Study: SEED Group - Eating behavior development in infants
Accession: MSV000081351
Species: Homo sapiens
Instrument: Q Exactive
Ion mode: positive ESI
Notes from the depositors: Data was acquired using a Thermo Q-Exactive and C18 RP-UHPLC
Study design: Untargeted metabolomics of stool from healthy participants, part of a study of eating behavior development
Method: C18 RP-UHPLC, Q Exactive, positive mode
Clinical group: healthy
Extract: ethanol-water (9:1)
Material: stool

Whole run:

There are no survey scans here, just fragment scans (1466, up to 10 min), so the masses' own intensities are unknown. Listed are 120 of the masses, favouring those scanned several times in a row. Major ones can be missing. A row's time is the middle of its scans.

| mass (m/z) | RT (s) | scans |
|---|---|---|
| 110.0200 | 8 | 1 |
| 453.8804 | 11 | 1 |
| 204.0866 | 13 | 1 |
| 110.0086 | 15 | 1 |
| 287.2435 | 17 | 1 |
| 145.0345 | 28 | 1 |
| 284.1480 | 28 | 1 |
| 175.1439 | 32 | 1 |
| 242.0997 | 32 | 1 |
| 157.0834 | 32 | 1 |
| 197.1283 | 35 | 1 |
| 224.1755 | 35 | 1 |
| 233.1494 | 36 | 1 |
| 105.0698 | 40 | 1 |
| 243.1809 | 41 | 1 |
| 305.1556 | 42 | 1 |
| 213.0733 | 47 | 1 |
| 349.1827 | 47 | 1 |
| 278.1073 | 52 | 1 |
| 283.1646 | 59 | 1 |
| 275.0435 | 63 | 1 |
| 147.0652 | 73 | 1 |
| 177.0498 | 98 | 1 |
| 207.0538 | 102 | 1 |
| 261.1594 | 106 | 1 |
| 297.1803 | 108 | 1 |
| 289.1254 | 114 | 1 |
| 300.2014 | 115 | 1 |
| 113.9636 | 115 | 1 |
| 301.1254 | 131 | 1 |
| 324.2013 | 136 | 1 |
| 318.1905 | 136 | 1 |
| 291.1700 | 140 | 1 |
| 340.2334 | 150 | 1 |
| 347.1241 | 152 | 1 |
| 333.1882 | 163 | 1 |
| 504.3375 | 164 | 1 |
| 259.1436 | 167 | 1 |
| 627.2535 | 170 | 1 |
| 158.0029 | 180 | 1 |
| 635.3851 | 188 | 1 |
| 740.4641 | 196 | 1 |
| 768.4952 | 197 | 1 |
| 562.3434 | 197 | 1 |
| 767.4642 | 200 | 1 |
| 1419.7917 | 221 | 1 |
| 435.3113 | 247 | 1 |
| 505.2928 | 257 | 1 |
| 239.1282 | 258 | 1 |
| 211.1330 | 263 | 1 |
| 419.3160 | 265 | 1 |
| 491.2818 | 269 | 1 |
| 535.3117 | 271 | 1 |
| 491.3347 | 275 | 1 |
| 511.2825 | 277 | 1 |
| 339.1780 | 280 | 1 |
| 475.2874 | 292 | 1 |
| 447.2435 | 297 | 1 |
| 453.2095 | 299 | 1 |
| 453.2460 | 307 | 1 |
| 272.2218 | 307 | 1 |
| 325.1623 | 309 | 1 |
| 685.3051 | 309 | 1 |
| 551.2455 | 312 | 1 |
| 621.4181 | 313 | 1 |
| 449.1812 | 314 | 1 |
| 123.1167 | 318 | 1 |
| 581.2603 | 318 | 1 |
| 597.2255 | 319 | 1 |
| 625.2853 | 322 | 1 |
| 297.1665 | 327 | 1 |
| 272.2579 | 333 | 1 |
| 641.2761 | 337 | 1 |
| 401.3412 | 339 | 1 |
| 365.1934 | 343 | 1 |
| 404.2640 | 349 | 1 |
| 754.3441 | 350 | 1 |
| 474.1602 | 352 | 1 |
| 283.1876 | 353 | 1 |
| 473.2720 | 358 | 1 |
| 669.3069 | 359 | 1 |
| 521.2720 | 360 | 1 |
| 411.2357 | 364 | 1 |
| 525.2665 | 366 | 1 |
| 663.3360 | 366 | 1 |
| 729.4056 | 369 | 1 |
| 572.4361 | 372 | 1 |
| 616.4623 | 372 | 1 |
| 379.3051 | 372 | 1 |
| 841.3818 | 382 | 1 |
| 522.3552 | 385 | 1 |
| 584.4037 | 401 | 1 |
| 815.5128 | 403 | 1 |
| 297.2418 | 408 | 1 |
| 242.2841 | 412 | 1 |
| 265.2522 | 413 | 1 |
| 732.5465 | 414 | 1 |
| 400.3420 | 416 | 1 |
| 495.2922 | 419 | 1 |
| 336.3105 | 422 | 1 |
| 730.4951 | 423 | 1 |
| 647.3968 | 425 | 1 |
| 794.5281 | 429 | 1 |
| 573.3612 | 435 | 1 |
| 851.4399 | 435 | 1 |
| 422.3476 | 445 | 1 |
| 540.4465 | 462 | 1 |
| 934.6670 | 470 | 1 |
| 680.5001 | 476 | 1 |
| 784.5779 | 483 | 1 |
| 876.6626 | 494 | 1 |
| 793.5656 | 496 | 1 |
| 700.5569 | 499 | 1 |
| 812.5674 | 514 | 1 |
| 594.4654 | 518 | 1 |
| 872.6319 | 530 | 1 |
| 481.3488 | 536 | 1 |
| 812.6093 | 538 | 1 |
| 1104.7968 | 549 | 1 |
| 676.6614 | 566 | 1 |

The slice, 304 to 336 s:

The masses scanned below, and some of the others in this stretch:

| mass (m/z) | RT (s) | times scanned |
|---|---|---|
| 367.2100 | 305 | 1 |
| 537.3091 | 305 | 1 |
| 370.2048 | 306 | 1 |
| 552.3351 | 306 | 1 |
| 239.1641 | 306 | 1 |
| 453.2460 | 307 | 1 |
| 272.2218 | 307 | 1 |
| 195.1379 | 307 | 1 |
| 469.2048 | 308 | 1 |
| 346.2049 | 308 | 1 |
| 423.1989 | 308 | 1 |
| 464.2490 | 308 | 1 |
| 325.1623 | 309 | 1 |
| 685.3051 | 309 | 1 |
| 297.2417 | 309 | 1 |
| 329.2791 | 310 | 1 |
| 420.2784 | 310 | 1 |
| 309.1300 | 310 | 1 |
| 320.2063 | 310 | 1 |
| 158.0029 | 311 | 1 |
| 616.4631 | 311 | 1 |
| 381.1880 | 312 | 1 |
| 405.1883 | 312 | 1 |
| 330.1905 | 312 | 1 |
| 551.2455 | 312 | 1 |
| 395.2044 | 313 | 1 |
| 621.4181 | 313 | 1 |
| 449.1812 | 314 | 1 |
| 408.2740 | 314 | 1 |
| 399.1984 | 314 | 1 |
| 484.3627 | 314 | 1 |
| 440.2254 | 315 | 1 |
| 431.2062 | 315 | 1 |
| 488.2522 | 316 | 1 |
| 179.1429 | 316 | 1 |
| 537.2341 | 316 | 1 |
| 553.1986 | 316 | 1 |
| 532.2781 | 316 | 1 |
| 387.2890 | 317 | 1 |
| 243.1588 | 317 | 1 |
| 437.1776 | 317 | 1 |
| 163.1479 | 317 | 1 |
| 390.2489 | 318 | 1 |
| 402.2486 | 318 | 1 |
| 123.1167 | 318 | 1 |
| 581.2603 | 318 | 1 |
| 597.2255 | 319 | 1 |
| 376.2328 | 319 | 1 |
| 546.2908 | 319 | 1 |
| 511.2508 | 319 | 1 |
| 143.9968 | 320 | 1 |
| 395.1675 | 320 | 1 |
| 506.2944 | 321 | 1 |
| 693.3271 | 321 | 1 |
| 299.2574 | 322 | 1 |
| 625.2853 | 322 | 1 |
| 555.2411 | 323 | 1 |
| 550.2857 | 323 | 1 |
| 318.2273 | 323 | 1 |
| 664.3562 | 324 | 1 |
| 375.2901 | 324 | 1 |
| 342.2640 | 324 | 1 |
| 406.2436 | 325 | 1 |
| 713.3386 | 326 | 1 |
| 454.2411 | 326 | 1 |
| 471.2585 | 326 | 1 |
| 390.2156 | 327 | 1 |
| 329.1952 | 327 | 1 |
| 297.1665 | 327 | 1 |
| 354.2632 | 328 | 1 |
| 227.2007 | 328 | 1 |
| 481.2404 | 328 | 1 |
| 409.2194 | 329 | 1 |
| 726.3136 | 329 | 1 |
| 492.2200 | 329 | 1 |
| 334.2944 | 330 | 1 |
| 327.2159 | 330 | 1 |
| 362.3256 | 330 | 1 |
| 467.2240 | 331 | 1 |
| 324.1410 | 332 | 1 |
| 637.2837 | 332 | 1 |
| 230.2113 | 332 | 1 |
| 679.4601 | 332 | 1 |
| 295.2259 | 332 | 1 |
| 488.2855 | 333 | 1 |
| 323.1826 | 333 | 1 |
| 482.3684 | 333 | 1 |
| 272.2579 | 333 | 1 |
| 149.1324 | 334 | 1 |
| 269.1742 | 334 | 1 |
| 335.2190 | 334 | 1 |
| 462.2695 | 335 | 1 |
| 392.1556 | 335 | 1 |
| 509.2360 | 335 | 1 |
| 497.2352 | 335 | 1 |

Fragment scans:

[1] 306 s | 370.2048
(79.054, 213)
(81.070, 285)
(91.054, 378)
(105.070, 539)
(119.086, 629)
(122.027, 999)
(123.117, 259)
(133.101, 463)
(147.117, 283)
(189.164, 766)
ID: Likely formula C19H31NO4S ([M+H]+, ion C19H32NO4S+).
Structure candidates for C19H31NO4S [M+H]+, most likely first: CCCCCCCC=CC=CC=CC(CC(=O)O)SCC(N)C(=O)O (in silico) (14%) | none of these (86%)
Assigned peaks: m/z 79.054 C6H7+ | m/z 81.070 C6H9+ | m/z 91.054 C7H7+ | m/z 105.070 C8H9+ | m/z 119.086 C9H11+ | m/z 122.027 C3H8NO2S+ | m/z 123.117 C9H15+ | m/z 147.117 C11H15+ | m/z 189.164 C14H21+ (loss of C5H11NO4S)

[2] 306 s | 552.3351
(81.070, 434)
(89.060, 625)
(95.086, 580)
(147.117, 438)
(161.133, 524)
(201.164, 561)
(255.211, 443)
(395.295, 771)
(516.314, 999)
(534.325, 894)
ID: Tentative composition C30H50NO6S+.
Assigned peaks: m/z 81.070 C6H9+ | m/z 95.086 C7H11+ | m/z 147.117 C11H15+ | m/z 161.133 C12H17+ | m/z 201.164 C15H21+ | m/z 255.211 C19H27+ | m/z 395.295 C27H39O2+ | m/z 516.314 C30H46NO4S+ (loss of 2 H2O) | m/z 534.325 C30H48NO5S+ (loss of H2O)

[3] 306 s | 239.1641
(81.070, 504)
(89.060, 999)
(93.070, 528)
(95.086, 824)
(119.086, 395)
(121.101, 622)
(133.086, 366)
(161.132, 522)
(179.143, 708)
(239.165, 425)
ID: Likely formula C14H22O3 ([M+H]+, ion C14H23O3+).
Assigned peaks: m/z 81.070 C6H9+ (loss of C8H14O3) | m/z 93.070 C7H9+ (loss of C7H14O3) | m/z 95.086 C7H11+ (loss of C7H12O3) | m/z 119.086 C9H11+ (loss of C5H12O3) | m/z 121.101 C9H13+ (loss of C5H10O3) | m/z 161.132 C12H17+ (loss of C2H6O3) | m/z 179.143 C12H19O+ (loss of C2H4O2) | m/z 239.165 precursor

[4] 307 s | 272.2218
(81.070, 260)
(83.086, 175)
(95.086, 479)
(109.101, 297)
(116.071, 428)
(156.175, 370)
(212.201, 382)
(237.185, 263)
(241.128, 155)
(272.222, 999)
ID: Composition C15H30NO3+; not identified further.
Assigned peaks: m/z 81.070 C6H9+ (loss of C9H21NO3) | m/z 83.086 C6H11+ (loss of C9H19NO3) | m/z 95.086 C7H11+ (loss of C8H19NO3) | m/z 109.101 C8H13+ (loss of C7H17NO3) | m/z 116.071 C5H10NO2+ (loss of C10H20O) | m/z 156.175 C10H22N+ (loss of C5H8O3) | m/z 212.201 C13H26NO+ (loss of C2H4O2) | m/z 237.185 C15H25O2+ (loss of H2O + NH3) | m/z 272.222 precursor

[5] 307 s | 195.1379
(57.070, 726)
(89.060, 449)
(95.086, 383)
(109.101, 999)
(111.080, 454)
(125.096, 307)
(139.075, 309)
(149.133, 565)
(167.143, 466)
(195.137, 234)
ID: Composition C12H19O2+; not identified further.
Assigned peaks: m/z 57.070 C4H9+ (loss of C8H10O2) | m/z 95.086 C7H11+ (loss of C5H8O2) | m/z 109.101 C8H13+ (loss of C4H6O2) | m/z 111.080 C7H11O+ (loss of C5H8O) | m/z 125.096 C8H13O+ (loss of C4H6O) | m/z 139.075 C8H11O2+ (loss of C4H8) | m/z 149.133 C11H17+ (loss of CH2O2) | m/z 167.143 C11H19O+ (loss of CO) | m/z 195.137 precursor

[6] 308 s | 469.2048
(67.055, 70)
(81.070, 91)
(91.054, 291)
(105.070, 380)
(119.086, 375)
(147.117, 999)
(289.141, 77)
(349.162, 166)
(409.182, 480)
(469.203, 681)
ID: Likely formula C21H34O10 ([M+Na]+, ion C21H34NaO10+).
Assigned peaks: m/z 67.055 C5H7+ | m/z 81.070 C6H9+ | m/z 91.054 C7H7+ | m/z 105.070 C8H9+ | m/z 119.086 C9H11+ | m/z 147.117 C11H15+ | m/z 289.141 C15H22NaO4+ (loss of C6H12O6) | m/z 349.162 C17H26NaO6+ (loss of C4H8O4) | m/z 409.182 C19H30NaO8+ (loss of C2H4O2) | m/z 469.203 precursor

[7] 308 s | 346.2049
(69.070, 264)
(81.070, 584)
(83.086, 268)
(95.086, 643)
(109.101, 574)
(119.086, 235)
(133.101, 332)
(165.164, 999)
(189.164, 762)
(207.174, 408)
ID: Composition C17H32NO4S+; not identified further.
Assigned peaks: m/z 69.070 C5H9+ | m/z 81.070 C6H9+ | m/z 83.086 C6H11+ | m/z 95.086 C7H11+ | m/z 109.101 C8H13+ | m/z 119.086 C9H11+ | m/z 165.164 C12H21+ (loss of C5H11NO4S) | m/z 189.164 C14H21+ | m/z 207.174 C14H23O+ (loss of C3H9NO3S)

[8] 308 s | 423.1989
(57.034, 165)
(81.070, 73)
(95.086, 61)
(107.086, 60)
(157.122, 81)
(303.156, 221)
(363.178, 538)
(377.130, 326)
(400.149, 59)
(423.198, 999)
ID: Likely formula C20H32O8 ([M+Na]+, ion C20H32NaO8+).
Assigned peaks: m/z 57.034 C3H5O+ | m/z 81.070 C6H9+ | m/z 95.086 C7H11+ | m/z 107.086 C8H11+ | m/z 157.122 C9H17O2+ | m/z 303.156 C16H24NaO4+ (loss of C4H8O4) | m/z 363.178 C18H28NaO6+ (loss of C2H4O2) | m/z 423.198 precursor

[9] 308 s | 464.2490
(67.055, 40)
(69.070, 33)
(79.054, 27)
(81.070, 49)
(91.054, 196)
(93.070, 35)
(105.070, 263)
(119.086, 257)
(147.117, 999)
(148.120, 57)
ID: Appears at about the same time as scan 6, and the two masses fit one molecule, C21H34O10, as [M+Na]+ there and [M+NH4]+ here. The ion is then C21H38NO10+.
Assigned peaks: m/z 67.055 C5H7+ | m/z 81.070 C6H9+ | m/z 91.054 C7H7+ | m/z 105.070 C8H9+ | m/z 119.086 C9H11+ | m/z 147.117 C11H15+

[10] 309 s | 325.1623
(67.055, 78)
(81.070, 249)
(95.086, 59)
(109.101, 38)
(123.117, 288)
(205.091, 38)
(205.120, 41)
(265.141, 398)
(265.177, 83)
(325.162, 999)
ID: Likely formula C15H26O6 ([M+Na]+, ion C15H26NaO6+). Class: Carboxylic acids and derivatives.
Structure candidates for C15H26O6 [M+Na]+, most likely first: (3,6-diacetyloxy-2,4-dimethylheptyl) acetate, CC(=O)OCC(C)C(OC(C)=O)C(C)CC(C)OC(C)=O (5%) | [(3R,4S,6R)-4,6-diacetyloxy-7-methyloctan-3-yl] acetate, CCC(OC(C)=O)C(CC(OC(C)=O)C(C)C)OC(C)=O (4%) | CCCCCC(OC(C)=O)C(CCOC(C)=O)OC(C)=O (in silico) (3%) | none of these (88%)
Assigned peaks: m/z 67.055 C5H7+ | m/z 81.070 C6H9+ | m/z 95.086 C7H11+ | m/z 109.101 C8H13+ | m/z 123.117 C9H15+ | m/z 205.120 C11H18NaO2+ (loss of C4H8O4) | m/z 265.141 C13H22NaO4+ (loss of C2H4O2) | m/z 325.162 precursor

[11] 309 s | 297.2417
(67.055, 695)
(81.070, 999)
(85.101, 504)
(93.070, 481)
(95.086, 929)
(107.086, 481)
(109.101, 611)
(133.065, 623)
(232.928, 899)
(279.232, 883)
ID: Composition C18H33O3+; not identified further.
Assigned peaks: m/z 67.055 C5H7+ | m/z 81.070 C6H9+ | m/z 85.101 C6H13+ | m/z 93.070 C7H9+ | m/z 95.086 C7H11+ | m/z 107.086 C8H11+ (loss of C10H22O3) | m/z 109.101 C8H13+ (loss of C10H20O3) | m/z 133.065 C9H9O+ | m/z 279.232 C18H31O2+ (loss of H2O)

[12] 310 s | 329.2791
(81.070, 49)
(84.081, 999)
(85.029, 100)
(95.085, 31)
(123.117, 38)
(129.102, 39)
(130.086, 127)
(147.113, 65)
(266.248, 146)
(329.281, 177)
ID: Likely formula C18H36N2O3 ([M+H]+, ion C18H37N2O3+). Class: Carboxylic acids and derivatives.
Structure candidates for C18H36N2O3 [M+H]+, most likely first: Lauroyl Lysine, CCCCCCCCCCCC(=O)NCCCCC(N)C(=O)O (19%) | Lys-C12:0, CCCCCCCCCCCC(=O)NC(CCCCN)C(=O)O (8%) | none of these (73%)
Assigned peaks: m/z 81.070 C6H9+ | m/z 84.081 C5H10N+ | m/z 85.029 C4H5O2+ | m/z 130.086 C6H12NO2+ (loss of C12H25NO) | m/z 147.113 C6H15N2O2+ (loss of C12H22O) | m/z 266.248 C17H32NO+ (loss of CH5NO2) | m/z 329.281 precursor

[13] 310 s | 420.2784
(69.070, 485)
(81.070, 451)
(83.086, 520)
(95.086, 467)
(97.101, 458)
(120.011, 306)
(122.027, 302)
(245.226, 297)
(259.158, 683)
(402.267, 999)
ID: Likely formula C21H41NO5S ([M+H]+, ion C21H42NO5S+).
Assigned peaks: m/z 69.070 C5H9+ | m/z 81.070 C6H9+ | m/z 83.086 C6H11+ | m/z 95.086 C7H11+ | m/z 97.101 C7H13+ | m/z 120.011 C3H6NO2S+ | m/z 122.027 C3H8NO2S+ | m/z 245.226 C18H29+ | m/z 402.267 C21H40NO4S+ (loss of H2O)

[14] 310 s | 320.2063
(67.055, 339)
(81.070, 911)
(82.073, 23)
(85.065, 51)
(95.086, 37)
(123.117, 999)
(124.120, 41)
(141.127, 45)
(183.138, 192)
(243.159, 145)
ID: Elutes with scan 10, and together they fit one molecule, C15H26O6, as [M+Na]+ there and [M+NH4]+ here. The ion is then C15H30NO6+.
Assigned peaks: m/z 67.055 C5H7+ | m/z 81.070 C6H9+ | m/z 85.065 C5H9O+ | m/z 123.117 C9H15+ (loss of C6H15NO6) | m/z 141.127 C9H17O+ (loss of C6H13NO5) | m/z 183.138 C11H19O2+ (loss of C4H11NO4) | m/z 243.159 C13H23O4+ (loss of C2H7NO2)

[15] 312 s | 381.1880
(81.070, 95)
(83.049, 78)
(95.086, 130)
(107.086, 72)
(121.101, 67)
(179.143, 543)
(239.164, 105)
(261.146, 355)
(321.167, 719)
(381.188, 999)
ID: Likely formula C18H30O7 ([M+Na]+, ion C18H30NaO7+).
Assigned peaks: m/z 81.070 C6H9+ | m/z 83.049 C5H7O+ | m/z 95.086 C7H11+ | m/z 107.086 C8H11+ | m/z 121.101 C9H13+ | m/z 179.143 C12H19O+ | m/z 239.164 C14H23O3+ (loss of C4H7NaO4) | m/z 261.146 C14H22NaO3+ (loss of C4H8O4) | m/z 321.167 C16H26NaO5+ (loss of C2H4O2) | m/z 381.188 precursor

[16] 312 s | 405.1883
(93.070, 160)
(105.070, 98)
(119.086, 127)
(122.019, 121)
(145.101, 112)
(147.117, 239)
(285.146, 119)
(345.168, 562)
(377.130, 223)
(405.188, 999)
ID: Likely formula C20H30O7 ([M+Na]+, ion C20H30NaO7+).
Structure candidates for C20H30O7 [M+Na]+, most likely first: C=CCCCC(OC(C)=O)C1OCC(C(=C)C)C(OC(C)=O)C1OC(C)=O (10%) | none of these (90%)
Assigned peaks: m/z 93.070 C7H9+ | m/z 105.070 C8H9+ | m/z 119.086 C9H11+ | m/z 145.101 C11H13+ | m/z 147.117 C11H15+ | m/z 285.146 C16H22NaO3+ (loss of C4H8O4) | m/z 345.168 C18H26NaO5+ (loss of C2H4O2) | m/z 405.188 precursor

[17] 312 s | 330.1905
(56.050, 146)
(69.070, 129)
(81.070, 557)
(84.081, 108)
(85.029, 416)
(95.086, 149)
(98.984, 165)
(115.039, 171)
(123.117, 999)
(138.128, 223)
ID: Level 3: CAR 9:2;O2 | C16H27NO6 | [M+H]+.
Assigned peaks: m/z 56.050 C3H6N+ | m/z 69.070 C5H9+ | m/z 81.070 C6H9+ | m/z 84.081 C5H10N+ | m/z 85.029 C4H5O2+ | m/z 95.086 C7H11+ | m/z 115.039 C5H7O3+ | m/z 123.117 C9H15+ | m/z 138.128 C9H16N+ (loss of C7H12O6)

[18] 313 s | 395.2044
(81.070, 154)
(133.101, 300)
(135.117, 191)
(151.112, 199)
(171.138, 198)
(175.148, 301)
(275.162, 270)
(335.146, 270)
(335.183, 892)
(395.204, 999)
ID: Likely formula C19H32O7 ([M+Na]+, ion C19H32NaO7+).
Assigned peaks: m/z 81.070 C6H9+ | m/z 135.117 C10H15+ | m/z 151.112 C10H15O+ | m/z 171.138 C10H19O2+ | m/z 175.148 C13H19+ | m/z 275.162 C15H24NaO3+ (loss of C4H8O4) | m/z 335.146 C16H24NaO6+ (loss of C3H8O) | m/z 335.183 C17H28NaO5+ (loss of C2H4O2) | m/z 395.204 precursor

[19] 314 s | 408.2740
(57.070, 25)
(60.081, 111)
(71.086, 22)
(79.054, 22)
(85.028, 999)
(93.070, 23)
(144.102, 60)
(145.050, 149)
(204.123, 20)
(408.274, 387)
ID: Level 3: CAR 16:4;O | C23H37NO5 | [M+H]+. The places of the oxygens and of any double bond are not determined.
Assigned peaks: m/z 60.081 C3H10N+ | m/z 85.028 C4H5O2+ | m/z 144.102 C7H14NO2+ | m/z 145.050 C6H9O4+ | m/z 408.274 precursor

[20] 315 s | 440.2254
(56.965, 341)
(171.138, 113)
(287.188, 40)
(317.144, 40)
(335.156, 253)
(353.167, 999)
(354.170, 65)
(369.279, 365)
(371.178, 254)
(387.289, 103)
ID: Tentative composition C20H35NNaO8+. Another ion of the same compound would help confirm this. Some main peaks are unassigned, so the spectrum may be mixed.

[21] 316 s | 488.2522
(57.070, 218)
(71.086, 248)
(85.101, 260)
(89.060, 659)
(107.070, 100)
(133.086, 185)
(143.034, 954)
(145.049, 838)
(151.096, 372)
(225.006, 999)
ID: Likely formula C20H38O10S ([M+NH4]+, ion C20H42NO10S+). Class: Fatty Acyls.
Structure candidates for C20H38O10S [M+NH4]+, most likely first: CCCCCCCCCCOCCOCCOCCOC(=O)CC(C(=O)O)S(=O)(=O)O (in silico) (8%) | CCCCCCCCCCOCCOCCOCCOC(=O)C(CC(=O)O)S(=O)(=O)O (in silico) (6%) | none of these (86%)
Assigned peaks: m/z 57.070 C4H9+ | m/z 71.086 C5H11+ | m/z 85.101 C6H13+ | m/z 89.060 C4H9O2+ | m/z 107.070 C4H11O3+ | m/z 143.034 C6H7O4+ | m/z 145.049 C6H9O4+ | m/z 151.096 C6H15O4+ | m/z 225.006 C6H9O7S+

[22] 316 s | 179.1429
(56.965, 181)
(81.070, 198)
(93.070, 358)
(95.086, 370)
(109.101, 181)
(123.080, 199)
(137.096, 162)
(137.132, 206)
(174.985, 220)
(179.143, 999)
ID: Composition C12H19O+; not identified further.
Assigned peaks: m/z 81.070 C6H9+ (loss of C6H10O) | m/z 93.070 C7H9+ (loss of C5H10O) | m/z 95.086 C7H11+ (loss of C5H8O) | m/z 109.101 C8H13+ (loss of C4H6O) | m/z 123.080 C8H11O+ (loss of C4H8) | m/z 137.096 C9H13O+ (loss of C3H6) | m/z 137.132 C10H17+ (loss of C2H2O) | m/z 179.143 precursor

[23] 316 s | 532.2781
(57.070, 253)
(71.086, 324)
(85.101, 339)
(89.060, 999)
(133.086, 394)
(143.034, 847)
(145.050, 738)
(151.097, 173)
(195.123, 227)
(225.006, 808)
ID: Likely formula C22H42O11S ([M+NH4]+, ion C22H46NO11S+). Class: Fatty Acyls.
Assigned peaks: m/z 57.070 C4H9+ | m/z 71.086 C5H11+ | m/z 85.101 C6H13+ | m/z 89.060 C4H9O2+ | m/z 143.034 C6H7O4+ | m/z 145.050 C6H9O4+ | m/z 151.097 C6H15O4+ | m/z 195.123 C8H19O5+ | m/z 225.006 C6H9O7S+

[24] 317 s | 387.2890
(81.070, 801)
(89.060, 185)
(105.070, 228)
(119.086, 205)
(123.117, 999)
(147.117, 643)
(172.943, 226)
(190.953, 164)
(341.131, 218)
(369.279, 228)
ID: Composition C25H39O3+; not identified further.
Assigned peaks: m/z 81.070 C6H9+ | m/z 105.070 C8H9+ | m/z 119.086 C9H11+ | m/z 123.117 C9H15+ | m/z 147.117 C11H15+ | m/z 369.279 C25H37O2+ (loss of H2O)

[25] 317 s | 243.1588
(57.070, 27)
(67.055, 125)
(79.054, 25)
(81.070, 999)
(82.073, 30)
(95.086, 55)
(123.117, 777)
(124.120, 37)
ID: Likely formula C13H22O4 ([M+H]+, ion C13H23O4+).
Assigned peaks: m/z 67.055 C5H7+ (loss of C8H16O4) | m/z 81.070 C6H9+ (loss of C7H14O4) | m/z 95.086 C7H11+ (loss of C6H12O4) | m/z 123.117 C9H15+ (loss of C4H8O4)

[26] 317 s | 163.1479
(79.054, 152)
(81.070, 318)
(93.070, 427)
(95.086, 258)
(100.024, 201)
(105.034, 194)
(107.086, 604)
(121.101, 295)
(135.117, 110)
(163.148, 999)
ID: Composition C12H19+; not identified further.
Assigned peaks: m/z 79.054 C6H7+ (loss of C6H12) | m/z 81.070 C6H9+ (loss of C6H10) | m/z 93.070 C7H9+ (loss of C5H10) | m/z 95.086 C7H11+ (loss of C5H8) | m/z 107.086 C8H11+ (loss of C4H8) | m/z 121.101 C9H13+ (loss of C3H6) | m/z 135.117 C10H15+ (loss of C2H4) | m/z 163.148 precursor

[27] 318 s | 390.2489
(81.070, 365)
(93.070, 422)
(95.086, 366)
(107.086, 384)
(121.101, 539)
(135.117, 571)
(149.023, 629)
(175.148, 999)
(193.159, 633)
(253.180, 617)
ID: Comes out with scan 18, and the two masses fit one molecule, C19H32O7, as [M+Na]+ there and [M+NH4]+ here. The ion is then C19H36NO7+.
Assigned peaks: m/z 81.070 C6H9+ | m/z 93.070 C7H9+ | m/z 95.086 C7H11+ | m/z 107.086 C8H11+ | m/z 121.101 C9H13+ | m/z 135.117 C10H15+ | m/z 149.023 C8H5O3+ | m/z 175.148 C13H19+ | m/z 193.159 C13H21O+ (loss of C6H15NO6) | m/z 253.180 C15H25O3+ (loss of C4H11NO4)

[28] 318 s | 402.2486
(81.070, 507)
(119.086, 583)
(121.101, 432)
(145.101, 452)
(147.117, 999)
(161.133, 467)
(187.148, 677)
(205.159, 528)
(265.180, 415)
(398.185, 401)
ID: Likely formula C20H32O7 ([M+NH4]+, ion C20H36NO7+).
Assigned peaks: m/z 81.070 C6H9+ | m/z 119.086 C9H11+ | m/z 121.101 C9H13+ | m/z 145.101 C11H13+ | m/z 147.117 C11H15+ | m/z 161.133 C12H17+ | m/z 187.148 C14H19+ | m/z 205.159 C14H21O+ (loss of C6H15NO6) | m/z 265.180 C16H25O3+ (loss of C4H11NO4)

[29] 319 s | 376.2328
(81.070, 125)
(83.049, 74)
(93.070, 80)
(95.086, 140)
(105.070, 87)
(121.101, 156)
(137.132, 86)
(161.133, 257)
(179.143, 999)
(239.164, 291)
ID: Likely formula C18H30O7 ([M+NH4]+, ion C18H34NO7+).
Assigned peaks: m/z 81.070 C6H9+ | m/z 83.049 C5H7O+ | m/z 93.070 C7H9+ | m/z 95.086 C7H11+ | m/z 105.070 C8H9+ | m/z 121.101 C9H13+ | m/z 137.132 C10H17+ | m/z 161.133 C12H17+ | m/z 179.143 C12H19O+ (loss of C6H15NO6) | m/z 239.164 C14H23O3+ (loss of C4H11NO4)

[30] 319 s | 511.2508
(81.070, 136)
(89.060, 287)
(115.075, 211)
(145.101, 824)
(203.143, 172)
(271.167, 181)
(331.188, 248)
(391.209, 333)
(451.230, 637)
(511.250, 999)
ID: Tentatively (4,6,8,10-tetraacetyloxy-7-propylundecan-2-yl) acetate, CCCC(C(CC(C)OC(C)=O)OC(C)=O)C(CC(CC(C)OC(C)=O)OC(C)=O)OC(C)=O or a related isomer (C24H40O10, [M+Na]+).
Structure candidates for C24H40O10 [M+Na]+, most likely first: (4,6,8,10-tetraacetyloxy-7-propylundecan-2-yl) acetate, CCCC(C(CC(C)OC(C)=O)OC(C)=O)C(CC(CC(C)OC(C)=O)OC(C)=O)OC(C)=O (11%) | none of these (89%)
Assigned peaks: m/z 81.070 C6H9+ | m/z 89.060 C4H9O2+ | m/z 115.075 C6H11O2+ | m/z 145.101 C11H13+ | m/z 203.143 C14H19O+ | m/z 271.167 C16H24NaO2+ | m/z 331.188 C18H28NaO4+ (loss of C6H12O6) | m/z 391.209 C20H32NaO6+ (loss of C4H8O4) | m/z 451.230 C22H36NaO8+ (loss of C2H4O2) | m/z 511.250 precursor

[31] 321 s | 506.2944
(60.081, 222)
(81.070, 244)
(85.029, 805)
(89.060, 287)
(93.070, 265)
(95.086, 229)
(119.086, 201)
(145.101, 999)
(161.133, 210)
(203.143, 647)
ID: Elutes with scan 30, and the two masses fit one molecule, C24H40O10, as [M+Na]+ there and [M+NH4]+ here. The ion is then C24H44NO10+.
Assigned peaks: m/z 81.070 C6H9+ | m/z 85.029 C4H5O2+ | m/z 89.060 C4H9O2+ | m/z 93.070 C7H9+ | m/z 95.086 C7H11+ | m/z 119.086 C9H11+ | m/z 145.101 C11H13+ | m/z 161.133 C12H17+ | m/z 203.143 C14H19O+

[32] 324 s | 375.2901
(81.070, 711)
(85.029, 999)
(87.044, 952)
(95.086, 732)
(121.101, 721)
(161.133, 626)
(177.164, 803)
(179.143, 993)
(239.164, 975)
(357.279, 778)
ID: Composition C24H39O3+; not identified further. Class: Steroids and steroid derivatives.
Assigned peaks: m/z 81.070 C6H9+ | m/z 85.029 C4H5O2+ | m/z 87.044 C4H7O2+ | m/z 95.086 C7H11+ | m/z 121.101 C9H13+ | m/z 161.133 C12H17+ | m/z 177.164 C13H21+ (loss of C11H18O3) | m/z 179.143 C12H19O+ (loss of C12H20O2) | m/z 239.164 C14H23O3+ (loss of C10H16) | m/z 357.279 C24H37O2+ (loss of H2O)

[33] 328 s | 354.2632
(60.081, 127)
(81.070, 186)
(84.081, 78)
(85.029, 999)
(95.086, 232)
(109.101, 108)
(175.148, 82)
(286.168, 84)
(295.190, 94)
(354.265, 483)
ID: Level 3: CAR 13:2 | C20H35NO4 | [M+H]+.
Assigned peaks: m/z 60.081 C3H10N+ | m/z 81.070 C6H9+ | m/z 84.081 C5H10N+ | m/z 85.029 C4H5O2+ | m/z 95.086 C7H11+ | m/z 109.101 C8H13+ | m/z 175.148 C13H19+ (loss of C7H17NO4) | m/z 295.190 C17H27O4+ (loss of C3H9N) | m/z 354.265 precursor

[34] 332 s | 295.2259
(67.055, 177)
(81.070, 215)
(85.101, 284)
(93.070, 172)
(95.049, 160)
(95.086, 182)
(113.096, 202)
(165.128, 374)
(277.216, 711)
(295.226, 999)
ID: Likely formula C18H30O3 ([M+H]+, ion C18H31O3+).
Structure candidates for C18H30O3 [M+H]+, most likely first: 8-(5-hexylfuran-2-yl)octanoic acid, CCCCCCc1ccc(CCCCCCCC(=O)O)o1 (20%) | none of these (80%)
Assigned peaks: m/z 67.055 C5H7+ | m/z 81.070 C6H9+ | m/z 85.101 C6H13+ | m/z 93.070 C7H9+ | m/z 95.049 C6H7O+ | m/z 95.086 C7H11+ | m/z 113.096 C7H13O+ (loss of C11H18O2) | m/z 165.128 C11H17O+ (loss of C7H14O2) | m/z 277.216 C18H29O2+ (loss of H2O) | m/z 295.226 precursor

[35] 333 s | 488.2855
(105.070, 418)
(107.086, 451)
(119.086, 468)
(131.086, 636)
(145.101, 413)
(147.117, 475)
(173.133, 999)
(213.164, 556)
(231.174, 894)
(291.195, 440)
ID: Likely formula C24H38O9 ([M+NH4]+, ion C24H42NO9+).
Assigned peaks: m/z 105.070 C8H9+ | m/z 107.086 C8H11+ | m/z 119.086 C9H11+ | m/z 131.086 C10H11+ | m/z 145.101 C11H13+ | m/z 147.117 C11H15+ | m/z 173.133 C13H17+ | m/z 213.164 C16H21+ | m/z 231.174 C16H23O+ | m/z 291.195 C18H27O3+ (loss of C6H15NO6)

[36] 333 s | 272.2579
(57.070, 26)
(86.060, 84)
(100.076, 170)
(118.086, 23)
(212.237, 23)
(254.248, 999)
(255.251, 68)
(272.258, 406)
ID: Composition C16H34NO2+; not identified further. May be an in-source fragment.
Assigned peaks: m/z 86.060 C4H8NO+ (loss of C12H26O) | m/z 100.076 C5H10NO+ (loss of C11H24O) | m/z 254.248 C16H32NO+ (loss of H2O) | m/z 272.258 precursor

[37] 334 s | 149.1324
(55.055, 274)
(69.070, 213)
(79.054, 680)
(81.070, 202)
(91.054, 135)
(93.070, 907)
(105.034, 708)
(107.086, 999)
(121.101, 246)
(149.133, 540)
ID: Composition C11H17+; not identified further. May be an in-source fragment.
Assigned peaks: m/z 55.055 C4H7+ (loss of C7H10) | m/z 69.070 C5H9+ (loss of C6H8) | m/z 79.054 C6H7+ (loss of C5H10) | m/z 81.070 C6H9+ (loss of C5H8) | m/z 91.054 C7H7+ (loss of C4H10) | m/z 93.070 C7H9+ (loss of C4H8) | m/z 107.086 C8H11+ (loss of C3H6) | m/z 121.101 C9H13+ (loss of C2H4) | m/z 149.133 precursor

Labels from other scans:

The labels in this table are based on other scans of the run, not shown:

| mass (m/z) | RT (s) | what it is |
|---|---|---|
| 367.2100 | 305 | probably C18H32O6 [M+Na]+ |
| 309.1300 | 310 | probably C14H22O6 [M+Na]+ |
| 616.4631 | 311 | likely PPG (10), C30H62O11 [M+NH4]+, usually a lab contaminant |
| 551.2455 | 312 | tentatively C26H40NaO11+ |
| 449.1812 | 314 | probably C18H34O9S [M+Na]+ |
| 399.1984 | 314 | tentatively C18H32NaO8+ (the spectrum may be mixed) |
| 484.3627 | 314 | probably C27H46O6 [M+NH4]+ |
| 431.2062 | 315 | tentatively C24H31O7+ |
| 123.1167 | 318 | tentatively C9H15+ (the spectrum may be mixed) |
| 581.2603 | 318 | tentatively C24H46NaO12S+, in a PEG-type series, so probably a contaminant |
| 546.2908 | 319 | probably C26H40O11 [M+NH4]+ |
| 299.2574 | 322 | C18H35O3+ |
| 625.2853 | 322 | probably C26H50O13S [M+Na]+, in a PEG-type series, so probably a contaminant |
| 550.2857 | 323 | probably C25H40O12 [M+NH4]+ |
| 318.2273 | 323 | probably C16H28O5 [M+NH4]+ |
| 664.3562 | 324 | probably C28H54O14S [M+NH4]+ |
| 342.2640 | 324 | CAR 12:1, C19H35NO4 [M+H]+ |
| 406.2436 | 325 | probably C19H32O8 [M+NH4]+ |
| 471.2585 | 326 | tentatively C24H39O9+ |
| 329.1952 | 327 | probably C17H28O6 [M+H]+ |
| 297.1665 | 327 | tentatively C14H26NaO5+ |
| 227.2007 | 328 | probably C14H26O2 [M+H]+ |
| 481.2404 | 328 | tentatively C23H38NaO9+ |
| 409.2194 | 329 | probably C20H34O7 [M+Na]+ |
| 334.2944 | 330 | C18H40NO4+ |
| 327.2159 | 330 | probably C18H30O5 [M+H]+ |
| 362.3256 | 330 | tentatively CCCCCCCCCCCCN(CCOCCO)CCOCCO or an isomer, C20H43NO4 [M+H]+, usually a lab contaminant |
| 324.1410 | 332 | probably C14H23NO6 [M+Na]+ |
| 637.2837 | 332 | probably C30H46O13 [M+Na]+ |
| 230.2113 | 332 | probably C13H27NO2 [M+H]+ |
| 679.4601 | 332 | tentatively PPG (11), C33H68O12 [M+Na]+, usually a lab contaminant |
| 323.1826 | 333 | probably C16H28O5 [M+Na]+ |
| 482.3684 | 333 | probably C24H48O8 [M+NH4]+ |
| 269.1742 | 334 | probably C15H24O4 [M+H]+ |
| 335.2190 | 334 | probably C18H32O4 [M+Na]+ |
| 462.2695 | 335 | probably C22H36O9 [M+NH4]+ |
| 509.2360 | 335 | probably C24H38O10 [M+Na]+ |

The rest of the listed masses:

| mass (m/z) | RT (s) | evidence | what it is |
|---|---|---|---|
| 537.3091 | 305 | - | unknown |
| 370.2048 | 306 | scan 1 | probably C19H31NO4S [M+H]+ |
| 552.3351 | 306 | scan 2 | tentatively C30H50NO6S+ |
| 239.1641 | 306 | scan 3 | probably C14H22O3 [M+H]+ |
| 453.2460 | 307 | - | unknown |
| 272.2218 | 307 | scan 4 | C15H30NO3+ |
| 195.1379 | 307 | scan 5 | C12H19O2+ |
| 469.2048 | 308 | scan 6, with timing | probably [M+Na]+ of the molecule that gives 464.2490 (C21H34O10) |
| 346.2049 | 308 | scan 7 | C17H32NO4S+ |
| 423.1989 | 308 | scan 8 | probably C20H32O8 [M+Na]+ |
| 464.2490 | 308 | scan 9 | probably C21H34O10 [M+NH4]+ |
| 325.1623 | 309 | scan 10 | probably C15H26O6 [M+Na]+ |
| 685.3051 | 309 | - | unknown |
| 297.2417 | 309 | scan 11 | C18H33O3+ |
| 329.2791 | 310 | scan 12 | probably C18H36N2O3 [M+H]+ |
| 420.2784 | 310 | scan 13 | probably C21H41NO5S [M+H]+ |
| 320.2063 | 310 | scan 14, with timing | probably [M+NH4]+ of the molecule that gives 325.1623 (C15H26O6) |
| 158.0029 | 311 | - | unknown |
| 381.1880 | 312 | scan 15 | probably C18H30O7 [M+Na]+ |
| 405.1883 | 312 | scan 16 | probably C20H30O7 [M+Na]+ |
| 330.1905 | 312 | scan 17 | CAR 9:2;O2, C16H27NO6 [M+H]+ |
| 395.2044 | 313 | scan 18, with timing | probably [M+Na]+ of the molecule that gives 390.2489 (C19H32O7) |
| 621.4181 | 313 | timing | probably [M+Na]+ of the molecule that gives 616.4631 (likely PPG (10)), usually a lab contaminant |
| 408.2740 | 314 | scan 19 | CAR 16:4;O, C23H37NO5 [M+H]+ |
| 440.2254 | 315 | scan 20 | tentatively C20H35NNaO8+ (the spectrum may be mixed) |
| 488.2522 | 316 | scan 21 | probably C20H38O10S [M+NH4]+ |
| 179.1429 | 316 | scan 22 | C12H19O+ |
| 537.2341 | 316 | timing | probably [M+Na]+ of the molecule that gives 532.2781 (C22H42O11S) |
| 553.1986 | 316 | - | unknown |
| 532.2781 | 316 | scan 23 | probably C22H42O11S [M+NH4]+ |
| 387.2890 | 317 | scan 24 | C25H39O3+ |
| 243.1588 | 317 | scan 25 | probably C13H22O4 [M+H]+ |
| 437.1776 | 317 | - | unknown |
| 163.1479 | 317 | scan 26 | C12H19+ |
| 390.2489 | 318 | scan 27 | probably C19H32O7 [M+NH4]+ |
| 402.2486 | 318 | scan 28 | probably C20H32O7 [M+NH4]+ |
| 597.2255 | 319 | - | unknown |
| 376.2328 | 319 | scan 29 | probably C18H30O7 [M+NH4]+ |
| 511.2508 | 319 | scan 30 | tentatively (4,6,8,10-tetraacetyloxy-7-propylundecan-2-yl) acetate or an isomer, C24H40O10 [M+Na]+ |
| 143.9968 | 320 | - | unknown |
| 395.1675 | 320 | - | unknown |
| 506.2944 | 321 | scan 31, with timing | probably [M+NH4]+ of the molecule that gives 511.2508 (C24H40O10) |
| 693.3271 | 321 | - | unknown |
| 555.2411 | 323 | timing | probably [M+Na]+ of the molecule that gives 550.2857 (C25H40O12) |
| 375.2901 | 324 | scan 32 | C24H39O3+ |
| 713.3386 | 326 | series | probably an ethoxylated polymer, in a series with steps of C2H4O |
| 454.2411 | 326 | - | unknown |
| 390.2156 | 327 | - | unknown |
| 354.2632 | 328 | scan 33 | CAR 13:2, C20H35NO4 [M+H]+ |
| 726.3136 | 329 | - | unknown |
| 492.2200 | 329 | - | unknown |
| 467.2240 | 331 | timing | probably [M+Na]+ of the molecule that gives 462.2695 (C22H36O9) |
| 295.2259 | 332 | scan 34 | probably C18H30O3 [M+H]+ |
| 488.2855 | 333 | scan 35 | probably C24H38O9 [M+NH4]+ |
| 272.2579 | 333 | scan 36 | C16H34NO2+ |
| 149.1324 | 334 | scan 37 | C11H17+ |
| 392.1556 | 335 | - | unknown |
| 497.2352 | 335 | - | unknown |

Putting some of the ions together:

- At 308 s, 2 masses probably come from one molecule, C21H34O10: 464.2490 [M+NH4]+ and 469.2048 [M+Na]+.
- At 309 s, 2 masses probably come from one molecule, C15H26O6: 325.1623 [M+Na]+ and 320.2063 [M+NH4]+.
- At 311 s, 2 masses probably come from one molecule, likely PPG (10) (C30H62O11), usually a lab contaminant: 616.4631 [M+NH4]+ and 621.4181 [M+Na]+.
- At 316 s, 2 masses probably come from one molecule, C22H42O11S: 532.2781 [M+NH4]+ and 537.2341 [M+Na]+.
- At 318 s, 2 masses probably come from one molecule, C19H32O7: 390.2489 [M+NH4]+ and 395.2044 [M+Na]+.
- At 319 s, 2 masses probably come from one molecule, tentatively (4,6,8,10-tetraacetyloxy-7-propylundecan-2-yl) acetate or an isomer (C24H40O10): 511.2508 [M+Na]+ and 506.2944 [M+NH4]+.
- At 323 s, 2 masses probably come from one molecule, C25H40O12: 550.2857 [M+NH4]+ and 555.2411 [M+Na]+.
- At 335 s, 2 masses probably come from one molecule, C22H36O9: 462.2695 [M+NH4]+ and 467.2240 [M+Na]+.